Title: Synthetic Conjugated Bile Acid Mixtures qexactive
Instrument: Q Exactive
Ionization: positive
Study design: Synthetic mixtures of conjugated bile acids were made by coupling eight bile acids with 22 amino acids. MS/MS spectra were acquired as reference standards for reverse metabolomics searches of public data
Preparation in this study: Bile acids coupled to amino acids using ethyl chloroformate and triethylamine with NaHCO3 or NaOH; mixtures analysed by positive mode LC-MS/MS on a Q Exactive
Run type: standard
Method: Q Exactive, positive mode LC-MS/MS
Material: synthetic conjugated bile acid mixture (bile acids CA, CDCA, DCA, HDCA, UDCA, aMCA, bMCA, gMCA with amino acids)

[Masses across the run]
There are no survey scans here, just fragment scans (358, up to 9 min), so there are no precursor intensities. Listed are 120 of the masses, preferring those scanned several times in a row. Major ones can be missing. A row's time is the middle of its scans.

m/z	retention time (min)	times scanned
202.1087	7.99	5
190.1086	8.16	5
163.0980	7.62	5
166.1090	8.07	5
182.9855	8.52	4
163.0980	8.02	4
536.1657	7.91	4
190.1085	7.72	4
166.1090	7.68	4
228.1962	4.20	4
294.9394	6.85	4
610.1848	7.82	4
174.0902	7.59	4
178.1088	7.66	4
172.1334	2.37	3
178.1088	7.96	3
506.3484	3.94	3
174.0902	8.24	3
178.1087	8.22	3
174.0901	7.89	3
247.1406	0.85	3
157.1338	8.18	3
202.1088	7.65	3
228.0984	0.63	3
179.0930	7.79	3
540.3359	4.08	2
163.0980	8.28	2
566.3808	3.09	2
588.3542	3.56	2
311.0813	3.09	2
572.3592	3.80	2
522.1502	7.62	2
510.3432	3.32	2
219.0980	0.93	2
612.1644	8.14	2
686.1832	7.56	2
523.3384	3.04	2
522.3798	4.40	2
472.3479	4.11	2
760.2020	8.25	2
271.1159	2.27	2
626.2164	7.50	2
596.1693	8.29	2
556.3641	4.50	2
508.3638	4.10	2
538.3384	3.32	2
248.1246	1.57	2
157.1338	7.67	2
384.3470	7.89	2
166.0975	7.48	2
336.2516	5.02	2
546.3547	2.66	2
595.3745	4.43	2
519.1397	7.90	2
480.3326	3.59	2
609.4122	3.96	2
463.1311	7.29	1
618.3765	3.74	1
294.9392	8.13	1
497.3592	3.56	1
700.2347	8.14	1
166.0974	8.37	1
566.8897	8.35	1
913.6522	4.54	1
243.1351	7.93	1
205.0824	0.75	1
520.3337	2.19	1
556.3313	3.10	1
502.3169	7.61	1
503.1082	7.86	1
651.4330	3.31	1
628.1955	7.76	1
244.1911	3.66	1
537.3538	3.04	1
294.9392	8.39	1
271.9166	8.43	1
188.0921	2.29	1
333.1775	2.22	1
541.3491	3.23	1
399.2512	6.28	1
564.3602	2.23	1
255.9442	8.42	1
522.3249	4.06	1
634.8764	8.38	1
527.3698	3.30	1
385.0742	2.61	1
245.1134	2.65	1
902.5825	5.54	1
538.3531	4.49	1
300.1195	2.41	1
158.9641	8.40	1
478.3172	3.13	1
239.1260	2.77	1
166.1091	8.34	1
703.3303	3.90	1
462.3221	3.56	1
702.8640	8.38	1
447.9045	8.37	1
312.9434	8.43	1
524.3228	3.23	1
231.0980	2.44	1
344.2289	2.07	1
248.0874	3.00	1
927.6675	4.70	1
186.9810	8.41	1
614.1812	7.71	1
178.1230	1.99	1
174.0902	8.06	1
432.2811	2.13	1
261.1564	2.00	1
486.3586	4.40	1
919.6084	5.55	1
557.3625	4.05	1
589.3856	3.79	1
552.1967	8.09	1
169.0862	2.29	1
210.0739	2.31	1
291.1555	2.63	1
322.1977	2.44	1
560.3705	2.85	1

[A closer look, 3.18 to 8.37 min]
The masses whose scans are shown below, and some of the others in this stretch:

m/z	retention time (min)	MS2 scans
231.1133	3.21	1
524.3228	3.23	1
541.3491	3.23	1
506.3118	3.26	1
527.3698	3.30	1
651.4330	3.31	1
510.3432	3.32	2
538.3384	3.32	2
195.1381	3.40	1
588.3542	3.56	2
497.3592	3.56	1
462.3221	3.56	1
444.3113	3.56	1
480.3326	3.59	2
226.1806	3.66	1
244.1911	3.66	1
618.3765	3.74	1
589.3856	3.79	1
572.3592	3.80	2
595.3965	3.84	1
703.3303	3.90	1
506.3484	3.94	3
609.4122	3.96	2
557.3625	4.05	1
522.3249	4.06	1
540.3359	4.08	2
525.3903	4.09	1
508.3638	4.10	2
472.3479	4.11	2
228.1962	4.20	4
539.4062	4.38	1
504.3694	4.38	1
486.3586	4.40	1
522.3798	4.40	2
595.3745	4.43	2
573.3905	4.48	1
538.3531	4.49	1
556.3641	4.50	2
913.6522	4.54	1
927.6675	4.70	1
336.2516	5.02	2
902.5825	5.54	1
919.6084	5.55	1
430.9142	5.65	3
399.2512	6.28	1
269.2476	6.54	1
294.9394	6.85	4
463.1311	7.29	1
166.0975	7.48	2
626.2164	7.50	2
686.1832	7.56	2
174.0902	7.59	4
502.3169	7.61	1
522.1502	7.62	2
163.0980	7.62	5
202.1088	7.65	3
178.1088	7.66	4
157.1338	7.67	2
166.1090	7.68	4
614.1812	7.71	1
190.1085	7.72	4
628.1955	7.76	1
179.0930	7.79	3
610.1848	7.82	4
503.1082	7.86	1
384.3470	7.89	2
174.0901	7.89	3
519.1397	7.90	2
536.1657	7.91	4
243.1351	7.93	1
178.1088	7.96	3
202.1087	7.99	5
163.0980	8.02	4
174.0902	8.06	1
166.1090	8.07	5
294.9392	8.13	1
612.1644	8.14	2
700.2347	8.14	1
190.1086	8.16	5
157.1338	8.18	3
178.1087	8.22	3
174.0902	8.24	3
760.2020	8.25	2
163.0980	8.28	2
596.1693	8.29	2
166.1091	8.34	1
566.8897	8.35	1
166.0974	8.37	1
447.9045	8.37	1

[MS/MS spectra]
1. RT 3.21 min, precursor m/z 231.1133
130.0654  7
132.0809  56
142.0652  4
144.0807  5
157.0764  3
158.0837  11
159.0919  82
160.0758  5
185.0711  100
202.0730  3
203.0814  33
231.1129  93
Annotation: Composition C13H15N2O2+; not identified further. Estimated probability 0.99.
Peaks: 130.0654 C9H8N+ | 132.0809 C9H10N+ | 144.0807 C10H10N+ | 158.0837 C10H10N2+• | 159.0919 C10H11N2+ | 160.0758 C10H10NO+ | 185.0711 C11H9N2O+ | 203.0814 C11H11N2O2+ | 231.1129 precursor

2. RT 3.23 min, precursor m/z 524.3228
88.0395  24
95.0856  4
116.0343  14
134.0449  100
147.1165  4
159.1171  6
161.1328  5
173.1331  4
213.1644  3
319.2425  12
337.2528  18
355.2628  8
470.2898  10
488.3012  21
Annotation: Likely formula C28H45NO8 ([M+H]+, ion C28H46NO8+). Estimated probability 0.98. Class: Steroids and steroid derivatives.
Peaks: 88.0395 C3H6NO2+ | 116.0343 C4H6NO3+ | 134.0449 C4H8NO4+ | 147.1165 C11H15+ | 159.1171 C12H15+ | 161.1328 C12H17+ | 173.1331 C13H17+ | 355.2628 C24H35O2+ | 470.2898 C28H40NO5+ | 488.3012 C28H42NO6+

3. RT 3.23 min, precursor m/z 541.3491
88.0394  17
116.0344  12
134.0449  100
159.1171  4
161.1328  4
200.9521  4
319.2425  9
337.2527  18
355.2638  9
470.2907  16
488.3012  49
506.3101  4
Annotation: Elutes with scan 2, and the two masses fit one molecule, C28H45NO8, as [M+H]+ there and [M+NH4]+ here. So this ion is probably C28H49N2O8+.
Ranked candidates for C28H45NO8 [M+NH4]+: Asp-CA, CC(CCC(=O)NC(CC(=O)O)C(=O)O)C1CCC2C3C(O)CC4CC(O)CCC4(C)C3CC(O)C12C 0.27 | Asp-bMCA, CC(CCC(=O)NC(CC(=O)O)C(=O)O)C1CCC2C3C(O)C(O)C4CC(O)CCC4(C)C3CCC12C (in silico) 0.10 | not listed 0.63
Peaks: 88.0394 C3H6NO2+ | 116.0344 C4H6NO3+ | 134.0449 C4H8NO4+ | 161.1328 C12H17+ | 470.2907 C28H40NO5+ | 488.3012 C28H42NO6+ | 506.3101 C28H44NO7+

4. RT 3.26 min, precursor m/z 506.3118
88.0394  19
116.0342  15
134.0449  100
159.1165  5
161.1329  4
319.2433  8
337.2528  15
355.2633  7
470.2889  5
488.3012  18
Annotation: Elutes with scan 2, and the two masses fit one molecule, C28H45NO8, as [M+H]+ there and [M+H-H2O]+ here. That would make the ion C28H44NO7+.
Ranked candidates for C28H43NO7 [M+H]+: 7-oxoasparaginolithocholic acid, CC(CCC(=O)NC(CC(=O)O)C(=O)O)C1CCC2C3C(=O)CC4CC(O)CCC4(C)C3CCC12C 0.36 | not listed 0.64
Peaks: 88.0394 C3H6NO2+ | 116.0342 C4H6NO3+ | 134.0449 C4H8NO4+ | 159.1165 C12H15+ | 161.1329 C12H17+ | 337.2528 C24H33O+ | 355.2633 C24H35O2+ | 488.3012 C28H42NO6+

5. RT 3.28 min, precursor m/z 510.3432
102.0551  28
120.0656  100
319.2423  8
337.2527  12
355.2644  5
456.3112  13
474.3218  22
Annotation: Likely formula C28H47NO7 ([M+H]+, ion C28H48NO7+). Estimated probability 0.96. Class: Steroids and steroid derivatives.
Ranked candidates for C28H47NO7 [M+H]+: Thr-bMCA, CC(O)C(NC(=O)CCC(C)C1CCC2C3C(O)C(O)C4CC(O)CCC4(C)C3CCC12C)C(=O)O (in silico) 0.04 | Thr-CA, CC(O)C(NC(=O)CCC(C)C1CCC2C3C(O)CC4CC(O)CCC4(C)C3CC(O)C12C)C(=O)O 0.03 | CC(CCC(=O)NC(CCO)C(=O)O)C1CCC2C3C(O)C(O)C4CC(O)CCC4(C)C3CCC12C (in silico) 0.03 | not listed 0.90
Peaks: 102.0551 C4H8NO2+ | 120.0656 C4H10NO3+ | 456.3112 C28H42NO4+ | 474.3218 C28H44NO5+

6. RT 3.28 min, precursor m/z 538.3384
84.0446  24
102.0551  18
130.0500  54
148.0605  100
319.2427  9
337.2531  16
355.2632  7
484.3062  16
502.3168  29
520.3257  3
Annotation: Likely formula C29H47NO8 ([M+H]+, ion C29H48NO8+). Estimated probability 0.96. Class: Steroids and steroid derivatives.
Peaks: 84.0446 C4H6NO+ | 102.0551 C4H8NO2+ | 130.0500 C5H8NO3+ | 148.0605 C5H10NO4+ | 355.2632 C24H35O2+ | 484.3062 C29H42NO5+ | 502.3168 C29H44NO6+

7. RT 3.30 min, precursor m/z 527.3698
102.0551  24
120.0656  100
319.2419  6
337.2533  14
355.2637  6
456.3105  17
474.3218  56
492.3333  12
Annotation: Elutes with scan 5, and the two masses fit one molecule, C28H47NO7, as [M+H]+ there and [M+NH4]+ here. That would make the ion C28H51N2O7+.
Ranked candidates for C28H47NO7 [M+NH4]+: Thr-CA, CC(O)C(NC(=O)CCC(C)C1CCC2C3C(O)CC4CC(O)CCC4(C)C3CC(O)C12C)C(=O)O 0.18 | Thr-bMCA, CC(O)C(NC(=O)CCC(C)C1CCC2C3C(O)C(O)C4CC(O)CCC4(C)C3CCC12C)C(=O)O (in silico) 0.10 | not listed 0.72
Peaks: 102.0551 C4H8NO2+ | 120.0656 C4H10NO3+ | 456.3105 C28H42NO4+ | 474.3218 C28H44NO5+ | 492.3333 C28H46NO6+

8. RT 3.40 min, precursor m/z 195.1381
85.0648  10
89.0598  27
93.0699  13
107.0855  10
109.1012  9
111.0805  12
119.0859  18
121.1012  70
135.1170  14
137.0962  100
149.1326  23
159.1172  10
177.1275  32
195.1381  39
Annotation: Composition C12H19O2+; not identified further. Estimated probability 1.00.
Peaks: 85.0648 C5H9O+ | 93.0699 C7H9+ | 107.0855 C8H11+ | 109.1012 C8H13+ | 111.0805 C7H11O+ | 119.0859 C9H11+ | 121.1012 C9H13+ | 135.1170 C10H15+ | 137.0962 C9H13O+ | 149.1326 C11H17+ | 159.1172 C12H15+ | 177.1275 C12H17O+ | 195.1381 precursor

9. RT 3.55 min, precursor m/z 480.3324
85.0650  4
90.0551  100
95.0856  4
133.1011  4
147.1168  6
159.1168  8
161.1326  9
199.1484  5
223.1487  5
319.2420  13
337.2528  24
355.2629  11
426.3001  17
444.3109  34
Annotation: [M+H]+ of C27H45NO6: Ala-CA, CC(NC(=O)CCC(C)C1CCC2C3C(O)CC4CC(O)CCC4(C)C3CC(O)C12C)C(=O)O, or an isomer much like it. Estimated probability 0.92. Class: Steroids and steroid derivatives.
Ranked candidates for C27H45NO6 [M+H]+: Ala-CA, CC(NC(=O)CCC(C)C1CCC2C3C(O)CC4CC(O)CCC4(C)C3CC(O)C12C)C(=O)O 0.17 | CC(CCC(=O)NCCC(=O)O)C1CCC2C3C(O)CC4CC(O)CCC4(C)C3CC(O)C12C 0.03 | not listed 0.80
Peaks: 90.0551 C3H8NO2+ | 147.1168 C11H15+ | 159.1168 C12H15+ | 161.1326 C12H17+ | 199.1484 C15H19+ | 223.1487 C17H19+ | 319.2420 C24H31+ | 337.2528 C24H33O+ | 355.2629 C24H35O2+ | 426.3001 C27H40NO3+ | 444.3109 C27H42NO4+

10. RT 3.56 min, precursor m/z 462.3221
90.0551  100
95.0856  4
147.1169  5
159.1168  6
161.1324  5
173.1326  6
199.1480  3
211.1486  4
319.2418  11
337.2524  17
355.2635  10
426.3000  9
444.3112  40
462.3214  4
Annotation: Elutes with scan 9, and together they fit one molecule, C27H45NO6, as [M+H]+ there and [M+H-H2O]+ here. The ion is then C27H44NO5+.
Peaks: 90.0551 C3H8NO2+ | 147.1169 C11H15+ | 159.1168 C12H15+ | 161.1324 C12H17+ | 173.1326 C13H17+ | 211.1486 C16H19+ | 319.2418 C24H31+ | 337.2524 C24H33O+ | 355.2635 C24H35O2+ | 426.3000 C27H40NO3+ | 444.3112 C27H42NO4+ | 462.3214 precursor

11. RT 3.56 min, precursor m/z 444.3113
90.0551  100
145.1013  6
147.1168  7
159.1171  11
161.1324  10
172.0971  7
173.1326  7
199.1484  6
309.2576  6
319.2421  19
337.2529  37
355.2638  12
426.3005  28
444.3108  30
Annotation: Comes out with scan 9, and the two masses fit one molecule, C27H45NO6, as [M+H]+ there and [M+H-2H2O]+ here. The ion is then C27H42NO4+.
Peaks: 90.0551 C3H8NO2+ | 145.1013 C11H13+ | 147.1168 C11H15+ | 159.1171 C12H15+ | 161.1324 C12H17+ | 172.0971 C8H14NO3+ | 173.1326 C13H17+ | 199.1484 C15H19+ | 309.2576 C23H33+ | 319.2421 C24H31+ | 337.2529 C24H33O+ | 355.2638 C24H35O2+ | 426.3005 C27H40NO3+ | 444.3108 precursor

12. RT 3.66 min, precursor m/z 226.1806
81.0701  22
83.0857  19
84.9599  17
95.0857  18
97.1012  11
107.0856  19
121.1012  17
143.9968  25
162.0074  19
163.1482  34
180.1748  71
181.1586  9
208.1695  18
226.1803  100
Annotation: Composition C13H24NO2+; not identified further. Estimated probability 1.00.
Ranked candidates: 13-amino-13-oxotridecanoic acid, NC(=O)CCCCCCCCCCCC(=O)O as [M+H-H2O]+ (in silico) 0.07 | 12-cyanododecanoic acid, N#CCCCCCCCCCCCC(=O)O as [M+H]+ 0.04 | not listed 0.89
Peaks: 81.0701 C6H9+ | 83.0857 C6H11+ | 95.0857 C7H11+ | 97.1012 C7H13+ | 107.0856 C8H11+ | 121.1012 C9H13+ | 163.1482 C12H19+ | 180.1748 C12H22N+ | 181.1586 C12H21O+ | 208.1695 C13H22NO+ | 226.1803 precursor

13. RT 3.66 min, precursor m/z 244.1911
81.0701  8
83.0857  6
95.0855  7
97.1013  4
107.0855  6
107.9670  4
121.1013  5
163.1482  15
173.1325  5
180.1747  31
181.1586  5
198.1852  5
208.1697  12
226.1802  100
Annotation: Likely formula C13H25NO3 ([M+H]+, ion C13H26NO3+). Estimated probability 0.99. Class: Fatty Acyls.
Ranked candidates for C13H25NO3 [M+H]+: 13-amino-13-oxotridecanoic acid, NC(=O)CCCCCCCCCCCC(=O)O (in silico) 0.21 | not listed 0.79
Peaks: 81.0701 C6H9+ | 83.0857 C6H11+ | 95.0855 C7H11+ | 97.1013 C7H13+ | 107.0855 C8H11+ | 121.1013 C9H13+ | 163.1482 C12H19+ | 173.1325 C13H17+ | 180.1747 C12H22N+ | 181.1586 C12H21O+ | 198.1852 C12H24NO+ | 208.1697 C13H22NO+ | 226.1802 C13H24NO2+

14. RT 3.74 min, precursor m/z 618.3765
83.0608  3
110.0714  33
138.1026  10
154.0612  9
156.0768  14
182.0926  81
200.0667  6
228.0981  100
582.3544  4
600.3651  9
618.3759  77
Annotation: Ion formula probably C33H52N3O8+. Estimated probability 0.54.
Peaks: 110.0714 C5H8N3+ | 138.1026 C7H12N3+ | 154.0612 C6H8N3O2+ | 156.0768 C6H10N3O2+ | 182.0926 C8H12N3O2+ | 200.0667 C7H10N3O4+ | 228.0981 C9H14N3O4+ | 600.3651 C33H50N3O7+ | 618.3759 precursor

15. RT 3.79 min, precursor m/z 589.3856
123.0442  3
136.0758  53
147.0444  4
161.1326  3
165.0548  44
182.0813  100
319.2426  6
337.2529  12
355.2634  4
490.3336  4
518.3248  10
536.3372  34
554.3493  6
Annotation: Likely formula C33H49NO7 ([M+NH4]+, ion C33H53N2O7+). Estimated probability 0.98. Class: Steroids and steroid derivatives.
Ranked candidates for C33H49NO7 [M+NH4]+: Tyr-aMCA, CC(CCC(=O)NC(Cc1ccc(O)cc1)C(=O)O)C1CCC2C3C(O)C(O)C4CC(O)CCC4(C)C3CCC12C (in silico) 0.13 | not listed 0.87
Peaks: 136.0758 C8H10NO+ | 165.0548 C9H9O3+ | 182.0813 C9H12NO3+ | 319.2426 C24H31+ | 337.2529 C24H33O+ | 518.3248 C30H46O7+• | 536.3372 C33H46NO5+ | 554.3493 C33H48NO6+

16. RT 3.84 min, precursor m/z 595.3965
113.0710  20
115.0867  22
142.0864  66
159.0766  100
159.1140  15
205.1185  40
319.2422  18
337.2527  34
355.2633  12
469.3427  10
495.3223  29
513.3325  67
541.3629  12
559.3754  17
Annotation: Likely formula C32H54N2O8 ([M+H]+, ion C32H55N2O8+). Estimated probability 0.80. Class: Steroids and steroid derivatives.
Peaks: 113.0710 C5H9N2O+ | 115.0867 C5H11N2O+ | 142.0864 C7H12NO2+ | 159.0766 C6H11N2O3+ | 205.1185 C8H17N2O4+ | 319.2422 C24H31+ | 355.2633 C24H35O2+ | 469.3427 C29H45N2O3+ | 495.3223 C30H43N2O4+ | 513.3325 C30H45N2O5+ | 541.3629 C32H49N2O5+ | 559.3754 C32H51N2O6+

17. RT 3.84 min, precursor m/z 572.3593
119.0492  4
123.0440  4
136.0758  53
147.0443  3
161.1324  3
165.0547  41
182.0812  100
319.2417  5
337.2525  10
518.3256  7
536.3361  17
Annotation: Appears at about the same time as scan 15, and together they fit one molecule, C33H49NO7, as [M+NH4]+ there and [M+H]+ here. So this ion is probably C33H50NO7+.
Peaks: 119.0492 C8H7O+ | 123.0440 C7H7O2+ | 136.0758 C8H10NO+ | 165.0547 C9H9O3+ | 182.0812 C9H12NO3+ | 319.2417 C24H31+ | 337.2525 C24H33O+ | 518.3256 C33H44NO4+ | 536.3361 C33H46NO5+

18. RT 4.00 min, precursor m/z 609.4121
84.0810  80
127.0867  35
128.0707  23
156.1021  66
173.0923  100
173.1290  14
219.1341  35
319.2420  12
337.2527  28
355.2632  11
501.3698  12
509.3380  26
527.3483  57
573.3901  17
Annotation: Likely formula C33H56N2O8 ([M+H]+, ion C33H57N2O8+). Estimated probability 0.96. Class: Steroids and steroid derivatives.
Peaks: 84.0810 C5H10N+ | 127.0867 C6H11N2O+ | 128.0707 C6H10NO2+ | 156.1021 C8H14NO2+ | 173.0923 C7H13N2O3+ | 173.1290 C8H17N2O2+ | 219.1341 C9H19N2O4+ | 319.2420 C24H31+ | 355.2632 C24H35O2+ | 501.3698 C30H49N2O4+ | 509.3380 C31H45N2O4+ | 527.3483 C31H47N2O5+ | 573.3901 C33H53N2O6+

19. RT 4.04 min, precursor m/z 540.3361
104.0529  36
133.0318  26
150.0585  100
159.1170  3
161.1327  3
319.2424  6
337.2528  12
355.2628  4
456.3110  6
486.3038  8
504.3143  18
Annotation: Likely formula C29H49NO6S ([M+H]+, ion C29H50NO6S+). Estimated probability 0.99. Class: Steroids and steroid derivatives.
Peaks: 104.0529 C4H10NS+ | 133.0318 C5H9O2S+ | 150.0585 C5H12NO2S+ | 456.3110 C28H42NO4+ | 486.3038 C29H44NO3S+ | 504.3143 C29H46NO4S+

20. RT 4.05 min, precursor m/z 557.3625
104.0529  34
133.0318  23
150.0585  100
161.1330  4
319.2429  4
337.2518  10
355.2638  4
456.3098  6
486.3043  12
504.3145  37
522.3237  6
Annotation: Appears at about the same time as scan 19, and together they fit one molecule, C29H49NO6S, as [M+H]+ there and [M+NH4]+ here. The ion is then C29H53N2O6S+.
Ranked candidates for C29H49NO6S [M+NH4]+: Met-bMCA, CSCCC(NC(=O)CCC(C)C1CCC2C3C(O)C(O)C4CC(O)CCC4(C)C3CCC12C)C(=O)O (in silico) 0.18 | not listed 0.82
Peaks: 104.0529 C4H10NS+ | 133.0318 C5H9O2S+ | 150.0585 C5H12NO2S+ | 161.1330 C12H17+ | 337.2518 C16H37N2O3S+ | 456.3098 C28H42NO4+ | 486.3043 C29H44NO3S+ | 504.3145 C29H46NO4S+ | 522.3237 C29H48NO5S+

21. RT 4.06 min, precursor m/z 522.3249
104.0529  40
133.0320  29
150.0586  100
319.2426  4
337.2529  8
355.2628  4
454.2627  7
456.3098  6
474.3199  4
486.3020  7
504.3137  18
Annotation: Comes out with scan 19, and the two masses fit one molecule, C29H49NO6S, as [M+H]+ there and [M+H-H2O]+ here. That would make the ion C29H48NO5S+.
Ranked candidates for C29H47NO5S [M+H]+: 7-oxomethioninolithocholic acid, CSCCC(NC(=O)CCC(C)C1CCC2C3C(=O)CC4CC(O)CCC4(C)C3CCC12C)C(=O)O 0.24 | not listed 0.76
Peaks: 104.0529 C4H10NS+ | 133.0320 C5H9O2S+ | 150.0586 C5H12NO2S+ | 337.2529 C24H33O+ | 454.2627 C24H40NO5S+ | 456.3098 C28H42NO4+ | 504.3137 C29H46NO4S+

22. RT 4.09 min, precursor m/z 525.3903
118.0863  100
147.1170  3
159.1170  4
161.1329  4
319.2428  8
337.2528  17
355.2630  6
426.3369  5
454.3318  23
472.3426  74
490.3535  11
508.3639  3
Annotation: Likely formula C29H49NO6 ([M+NH4]+, ion C29H53N2O6+). Estimated probability 0.99. Class: Steroids and steroid derivatives.
Ranked candidates for C29H49NO6 [M+NH4]+: Val-gMCA, CC(C)C(NC(=O)CCC(C)C1CCC2C3C(O)C(O)C4CC(O)CCC4(C)C3CCC12C)C(=O)O (in silico) 0.19 | not listed 0.81
Peaks: 118.0863 C5H12NO2+ | 161.1329 C12H17+ | 426.3369 C28H44NO2+ | 454.3318 C29H44NO3+ | 472.3426 C29H46NO4+ | 490.3535 C29H48NO5+

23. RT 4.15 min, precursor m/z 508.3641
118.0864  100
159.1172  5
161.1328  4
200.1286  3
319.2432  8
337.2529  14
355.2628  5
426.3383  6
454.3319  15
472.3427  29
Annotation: Elutes with scan 22, and together they fit one molecule, C29H49NO6, as [M+NH4]+ there and [M+H]+ here. That would make the ion C29H50NO6+.
Peaks: 118.0864 C5H12NO2+ | 159.1172 C12H15+ | 161.1328 C12H17+ | 426.3383 C28H44NO2+ | 454.3319 C29H44NO3+ | 472.3427 C29H46NO4+

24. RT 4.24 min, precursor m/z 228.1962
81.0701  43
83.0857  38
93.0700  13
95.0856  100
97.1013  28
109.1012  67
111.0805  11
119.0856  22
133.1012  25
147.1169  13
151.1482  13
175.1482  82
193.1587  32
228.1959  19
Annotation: Composition C13H26NO2+; not identified further. Estimated probability 1.00. Class: Fatty Acyls.
Peaks: 81.0701 C6H9+ | 83.0857 C6H11+ | 93.0700 C7H9+ | 95.0856 C7H11+ | 97.1013 C7H13+ | 109.1012 C8H13+ | 111.0805 C7H11O+ | 119.0856 C9H11+ | 133.1012 C10H13+ | 147.1169 C11H15+ | 151.1482 C11H19+ | 175.1482 C13H19+ | 193.1587 C13H21O+ | 228.1959 precursor

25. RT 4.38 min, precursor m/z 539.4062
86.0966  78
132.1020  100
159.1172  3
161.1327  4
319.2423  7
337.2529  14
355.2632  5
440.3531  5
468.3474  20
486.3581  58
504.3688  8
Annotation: Likely Leucocholic acid, CC(C)CC(NC(=O)CCC(C)C1CCC2C3C(O)CC4CC(O)CCC4(C)C3CC(O)C12C)C(=O)O or a close isomer (C30H51NO6, [M+NH4]+). Estimated probability 0.79. Class: Steroids and steroid derivatives.
Peaks: 86.0966 C5H12N+ | 132.1020 C6H14NO2+ | 161.1327 C12H17+ | 440.3531 C29H46NO2+ | 468.3474 C30H46NO3+ | 486.3581 C30H48NO4+ | 504.3688 C30H50NO5+

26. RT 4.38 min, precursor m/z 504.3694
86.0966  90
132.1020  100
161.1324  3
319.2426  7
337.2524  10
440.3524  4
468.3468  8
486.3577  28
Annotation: Comes out with scan 25, and together they fit one molecule, C30H51NO6, as [M+NH4]+ there and [M+H-H2O]+ here. The ion is then C30H50NO5+.
Ranked candidates for C30H49NO5 [M+H]+: 7-oxoisoleucinolithocholic acid, CCC(C)C(NC(=O)CCC(C)C1CCC2C3C(=O)CC4CC(O)CCC4(C)C3CCC12C)C(=O)O 0.24 | 7-oxoleucinolithocholic acid, CC(C)CC(NC(=O)CCC(C)C1CCC2C3C(=O)CC4CC(O)CCC4(C)C3CCC12C)C(=O)O 0.15 | not listed 0.61
Peaks: 86.0966 C5H12N+ | 132.1020 C6H14NO2+ | 468.3468 C30H46NO3+ | 486.3577 C30H48NO4+

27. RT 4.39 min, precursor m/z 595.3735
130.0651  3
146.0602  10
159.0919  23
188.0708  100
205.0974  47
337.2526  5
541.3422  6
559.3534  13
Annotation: Likely formula C35H50N2O6 ([M+H]+, ion C35H51N2O6+). Estimated probability 1.00. Class: Steroids and steroid derivatives.
Peaks: 146.0602 C9H8NO+ | 159.0919 C10H11N2+ | 188.0708 C11H10NO2+ | 205.0974 C11H13N2O2+ | 337.2526 C24H33O+ | 541.3422 C35H45N2O3+ | 559.3534 C35H47N2O4+

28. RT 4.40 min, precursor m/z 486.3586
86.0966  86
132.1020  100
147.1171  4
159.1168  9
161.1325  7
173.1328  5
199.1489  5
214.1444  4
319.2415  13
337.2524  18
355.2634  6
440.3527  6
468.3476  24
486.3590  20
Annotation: Comes out with scan 25, and the two masses fit one molecule, C30H51NO6, as [M+NH4]+ there and [M+H-2H2O]+ here. The ion is then C30H48NO4+.
Peaks: 86.0966 C5H12N+ | 132.1020 C6H14NO2+ | 159.1168 C12H15+ | 161.1325 C12H17+ | 173.1328 C13H17+ | 199.1489 C15H19+ | 214.1444 C11H20NO3+ | 337.2524 C24H33O+ | 355.2634 C24H35O2+ | 440.3527 C29H46NO2+ | 468.3476 C30H46NO3+ | 486.3590 precursor

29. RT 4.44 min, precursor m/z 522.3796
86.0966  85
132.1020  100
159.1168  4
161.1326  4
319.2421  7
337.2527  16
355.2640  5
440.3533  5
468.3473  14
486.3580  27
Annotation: Appears at about the same time as scan 25, and together they fit one molecule, C30H51NO6, as [M+NH4]+ there and [M+H]+ here. That would make the ion C30H52NO6+.
Ranked candidates for C30H51NO6 [M+H]+: CC(C)CC(NC(=O)CCC(C)C1CCC2C3C(O)C(O)C4CC(O)CCC4(C)C3CCC12C)C(=O)O (in silico) 0.20 | Ile/Leu-gMCA, CCC(C)C(NC(=O)CCC(C)C1CCC2C3C(O)C(O)C4CC(O)CCC4(C)C3CCC12C)C(=O)O (in silico) 0.03 | not listed 0.77
Peaks: 86.0966 C5H12N+ | 132.1020 C6H14NO2+ | 159.1168 C12H15+ | 161.1326 C12H17+ | 440.3533 C29H46NO2+ | 468.3473 C30H46NO3+ | 486.3580 C30H48NO4+

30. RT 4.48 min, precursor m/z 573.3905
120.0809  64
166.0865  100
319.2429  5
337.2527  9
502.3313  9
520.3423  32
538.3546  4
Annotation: Likely formula C33H49NO6 ([M+NH4]+, ion C33H53N2O6+). Estimated probability 0.95. Class: Steroids and steroid derivatives.
Ranked candidates for C33H49NO6 [M+NH4]+: Phe-CA, CC(CCC(=O)NC(Cc1ccccc1)C(=O)O)C1CCC2C3C(O)CC4CC(O)CCC4(C)C3CC(O)C12C 0.20 | Phe-gMCA, CC(CCC(=O)NC(Cc1ccccc1)C(=O)O)C1CCC2C3C(O)C(O)C4CC(O)CCC4(C)C3CCC12C (in silico) 0.16 | not listed 0.64
Peaks: 120.0809 C8H10N+ | 166.0865 C9H12NO2+ | 319.2429 C24H31+ | 337.2527 C24H33O+ | 502.3313 C33H44NO3+ | 520.3423 C33H46NO4+ | 538.3546 C33H48NO5+

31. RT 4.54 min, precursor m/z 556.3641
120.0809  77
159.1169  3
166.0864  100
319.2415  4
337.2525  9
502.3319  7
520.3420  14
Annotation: Elutes with scan 30, and the two masses fit one molecule, C33H49NO6, as [M+NH4]+ there and [M+H]+ here. [M+H]+ of C33H49NO6: Phe-CA, CC(CCC(=O)NC(Cc1ccccc1)C(=O)O)C1CCC2C3C(O)CC4CC(O)CCC4(C)C3CC(O)C12C, or an isomer much like it. Estimated probability 0.94. Class: Steroids and steroid derivatives.
Peaks: 120.0809 C8H10N+ | 166.0864 C9H12NO2+ | 337.2525 C24H33O+ | 502.3319 C33H44NO3+ | 520.3420 C33H46NO4+

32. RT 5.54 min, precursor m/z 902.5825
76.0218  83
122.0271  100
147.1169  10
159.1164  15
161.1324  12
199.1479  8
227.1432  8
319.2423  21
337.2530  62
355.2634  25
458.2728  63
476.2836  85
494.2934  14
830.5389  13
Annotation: By mass alone: 161.1324 C12H17+, 147.1169 C11H15+. No formula scored well. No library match.

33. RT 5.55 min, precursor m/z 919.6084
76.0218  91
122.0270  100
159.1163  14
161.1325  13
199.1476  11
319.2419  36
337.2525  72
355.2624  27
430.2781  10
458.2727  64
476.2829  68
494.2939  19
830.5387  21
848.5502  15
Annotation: By mass alone: 161.1325 C12H17+. No formula scored well. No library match.

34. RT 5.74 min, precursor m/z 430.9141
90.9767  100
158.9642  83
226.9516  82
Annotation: Reads as salt cluster ion. Estimated probability 0.84.

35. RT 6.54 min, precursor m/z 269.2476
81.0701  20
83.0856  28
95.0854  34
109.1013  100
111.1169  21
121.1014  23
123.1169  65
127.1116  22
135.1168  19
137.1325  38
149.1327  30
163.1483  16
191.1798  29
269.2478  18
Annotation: Likely formula C17H32O2 ([M+H]+, ion C17H33O2+). Estimated probability 0.83.
Peaks: 81.0701 C6H9+ | 83.0856 C6H11+ | 95.0854 C7H11+ | 109.1013 C8H13+ | 111.1169 C8H15+ | 121.1014 C9H13+ | 123.1169 C9H15+ | 127.1116 C8H15O+ | 135.1168 C10H15+ | 137.1325 C10H17+ | 191.1798 C14H23+ | 269.2478 precursor

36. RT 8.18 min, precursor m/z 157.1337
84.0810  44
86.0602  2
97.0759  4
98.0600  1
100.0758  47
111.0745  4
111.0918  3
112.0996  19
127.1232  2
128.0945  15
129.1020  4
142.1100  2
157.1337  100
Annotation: Composition C8H17N2O+; not identified further. Estimated probability 1.00.
Peaks: 84.0810 C5H10N+ | 86.0602 C4H8NO+ | 97.0759 C5H9N2+ | 100.0758 C5H10NO+ | 111.0918 C6H11N2+ | 127.1232 C7H15N2+ | 129.1020 C6H13N2O+ | 157.1337 precursor

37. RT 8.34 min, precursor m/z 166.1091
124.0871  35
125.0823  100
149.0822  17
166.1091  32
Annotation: Composition C7H12N5+; not identified further. Estimated probability 1.00.
Peaks: 124.0871 C6H10N3+ | 125.0823 C5H9N4+ | 149.0822 C7H9N4+ | 166.1091 precursor

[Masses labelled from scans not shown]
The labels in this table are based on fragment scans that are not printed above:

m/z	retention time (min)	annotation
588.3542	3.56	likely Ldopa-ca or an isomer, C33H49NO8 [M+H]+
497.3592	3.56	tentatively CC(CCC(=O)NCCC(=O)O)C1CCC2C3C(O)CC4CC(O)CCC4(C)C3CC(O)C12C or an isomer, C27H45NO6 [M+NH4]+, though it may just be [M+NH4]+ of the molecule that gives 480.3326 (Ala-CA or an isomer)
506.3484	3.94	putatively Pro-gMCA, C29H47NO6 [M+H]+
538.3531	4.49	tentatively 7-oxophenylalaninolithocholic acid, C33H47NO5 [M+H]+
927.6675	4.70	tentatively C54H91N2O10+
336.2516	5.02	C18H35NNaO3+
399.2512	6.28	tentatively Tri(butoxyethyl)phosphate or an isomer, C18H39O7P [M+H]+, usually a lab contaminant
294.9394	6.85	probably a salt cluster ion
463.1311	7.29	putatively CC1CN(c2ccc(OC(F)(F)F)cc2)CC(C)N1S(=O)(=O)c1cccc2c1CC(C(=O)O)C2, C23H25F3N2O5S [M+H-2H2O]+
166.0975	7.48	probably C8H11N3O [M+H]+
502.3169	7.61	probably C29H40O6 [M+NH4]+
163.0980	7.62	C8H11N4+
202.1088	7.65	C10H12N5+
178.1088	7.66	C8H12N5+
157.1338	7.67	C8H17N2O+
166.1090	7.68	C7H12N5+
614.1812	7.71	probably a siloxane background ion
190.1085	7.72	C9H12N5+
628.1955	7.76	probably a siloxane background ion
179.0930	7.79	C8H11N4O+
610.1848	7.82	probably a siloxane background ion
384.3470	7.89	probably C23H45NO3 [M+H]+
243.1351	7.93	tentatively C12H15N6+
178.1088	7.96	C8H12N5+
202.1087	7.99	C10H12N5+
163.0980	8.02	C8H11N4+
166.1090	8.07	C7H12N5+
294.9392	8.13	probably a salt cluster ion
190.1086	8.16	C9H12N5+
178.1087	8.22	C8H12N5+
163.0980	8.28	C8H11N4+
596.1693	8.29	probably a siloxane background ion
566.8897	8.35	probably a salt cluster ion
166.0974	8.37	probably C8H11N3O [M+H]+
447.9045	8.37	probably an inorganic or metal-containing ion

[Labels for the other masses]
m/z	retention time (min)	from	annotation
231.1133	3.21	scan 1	C13H15N2O2+
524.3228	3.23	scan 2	probably C28H45NO8 [M+H]+
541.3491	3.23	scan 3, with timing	probably [M+NH4]+ of the molecule that gives 524.3228 (C28H45NO8)
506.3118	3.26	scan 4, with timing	probably [M+H-H2O]+ of the molecule that gives 524.3228 (C28H45NO8)
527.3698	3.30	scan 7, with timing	probably [M+NH4]+ of the molecule that gives 510.3432 (C28H47NO7)
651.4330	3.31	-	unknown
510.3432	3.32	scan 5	probably C28H47NO7 [M+H]+
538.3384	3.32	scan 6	probably C29H47NO8 [M+H]+
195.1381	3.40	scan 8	C12H19O2+
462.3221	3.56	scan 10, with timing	probably [M+H-H2O]+ of the molecule that gives 480.3326 (Ala-CA or an isomer)
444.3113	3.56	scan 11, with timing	probably [M+H-2H2O]+ of the molecule that gives 480.3326 (Ala-CA or an isomer)
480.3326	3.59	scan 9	Ala-CA or an isomer, C27H45NO6 [M+H]+
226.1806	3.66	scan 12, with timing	probably [M+H-H2O]+ of the molecule that gives 244.1911 (C13H25NO3)
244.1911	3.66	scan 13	probably C13H25NO3 [M+H]+
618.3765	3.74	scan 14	tentatively C33H52N3O8+
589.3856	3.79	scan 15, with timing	probably [M+NH4]+ of the molecule that gives 572.3592 (C33H49NO7)
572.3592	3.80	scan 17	probably C33H49NO7 [M+H]+
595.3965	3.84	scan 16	probably C32H54N2O8 [M+H]+
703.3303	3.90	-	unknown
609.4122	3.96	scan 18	probably C33H56N2O8 [M+H]+
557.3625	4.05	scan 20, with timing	probably [M+NH4]+ of the molecule that gives 540.3359 (C29H49NO6S)
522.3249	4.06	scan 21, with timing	probably [M+H-H2O]+ of the molecule that gives 540.3359 (C29H49NO6S)
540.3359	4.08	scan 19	probably C29H49NO6S [M+H]+
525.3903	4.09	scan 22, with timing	probably [M+NH4]+ of the molecule that gives 508.3638 (C29H49NO6)
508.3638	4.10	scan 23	probably C29H49NO6 [M+H]+
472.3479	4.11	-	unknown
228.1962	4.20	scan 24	C13H26NO2+
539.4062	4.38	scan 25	likely Leucocholic acid or an isomer, C30H51NO6 [M+NH4]+
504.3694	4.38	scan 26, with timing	probably [M+H-H2O]+ of the molecule that gives 539.4062 (likely Leucocholic acid or an isomer)
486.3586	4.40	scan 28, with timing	probably [M+H-2H2O]+ of the molecule that gives 539.4062 (likely Leucocholic acid or an isomer)
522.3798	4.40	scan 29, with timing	probably [M+H]+ of the molecule that gives 539.4062 (likely Leucocholic acid or an isomer)
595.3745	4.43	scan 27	probably C35H50N2O6 [M+H]+
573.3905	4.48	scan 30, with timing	probably [M+NH4]+ of the molecule that gives 556.3641 (Phe-CA or an isomer)
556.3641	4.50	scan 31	Phe-CA or an isomer, C33H49NO6 [M+H]+
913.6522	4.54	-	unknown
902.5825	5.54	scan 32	unknown
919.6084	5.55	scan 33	unknown
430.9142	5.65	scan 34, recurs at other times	probably a salt cluster ion (perhaps background, or a peak's tail)
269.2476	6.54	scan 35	probably C17H32O2 [M+H]+
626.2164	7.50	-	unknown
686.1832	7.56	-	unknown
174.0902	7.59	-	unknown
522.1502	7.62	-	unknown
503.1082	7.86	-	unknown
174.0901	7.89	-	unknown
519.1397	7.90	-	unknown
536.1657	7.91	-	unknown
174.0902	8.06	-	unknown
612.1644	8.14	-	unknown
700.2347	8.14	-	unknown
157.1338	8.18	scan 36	C8H17N2O+
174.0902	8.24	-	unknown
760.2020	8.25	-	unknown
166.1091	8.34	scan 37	C7H12N5+

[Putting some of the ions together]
- At 3.23 min, 3 masses probably come from one molecule, C28H45NO8: 524.3228 [M+H]+, 541.3491 [M+NH4]+ and 506.3118 [M+H-H2O]+.
- At 3.32 min, 2 masses probably come from one molecule, C28H47NO7: 510.3432 [M+H]+ and 527.3698 [M+NH4]+.
- At 3.59 min, 3 masses probably come from one molecule, Ala-CA or an isomer (C27H45NO6): 480.3326 [M+H]+, 462.3221 [M+H-H2O]+ and 444.3113 [M+H-2H2O]+.
- At 3.66 min, 2 masses probably come from one molecule, C13H25NO3: 244.1911 [M+H]+ and 226.1806 [M+H-H2O]+.
- At 3.80 min, 2 masses probably come from one molecule, C33H49NO7: 572.3592 [M+H]+ and 589.3856 [M+NH4]+.
- At 4.08 min, 3 masses probably come from one molecule, C29H49NO6S: 540.3359 [M+H]+, 557.3625 [M+NH4]+ and 522.3249 [M+H-H2O]+.
- At 4.10 min, 2 masses probably come from one molecule, C29H49NO6: 508.3638 [M+H]+ and 525.3903 [M+NH4]+.
- At 4.38 min, 4 masses probably come from one molecule, likely Leucocholic acid or an isomer (C30H51NO6): 539.4062 [M+NH4]+, 522.3798 [M+H]+, 504.3694 [M+H-H2O]+ and 486.3586 [M+H-2H2O]+.
- At 4.50 min, 2 masses probably come from one molecule, Phe-CA or an isomer (C33H49NO6): 556.3641 [M+H]+ and 573.3905 [M+NH4]+.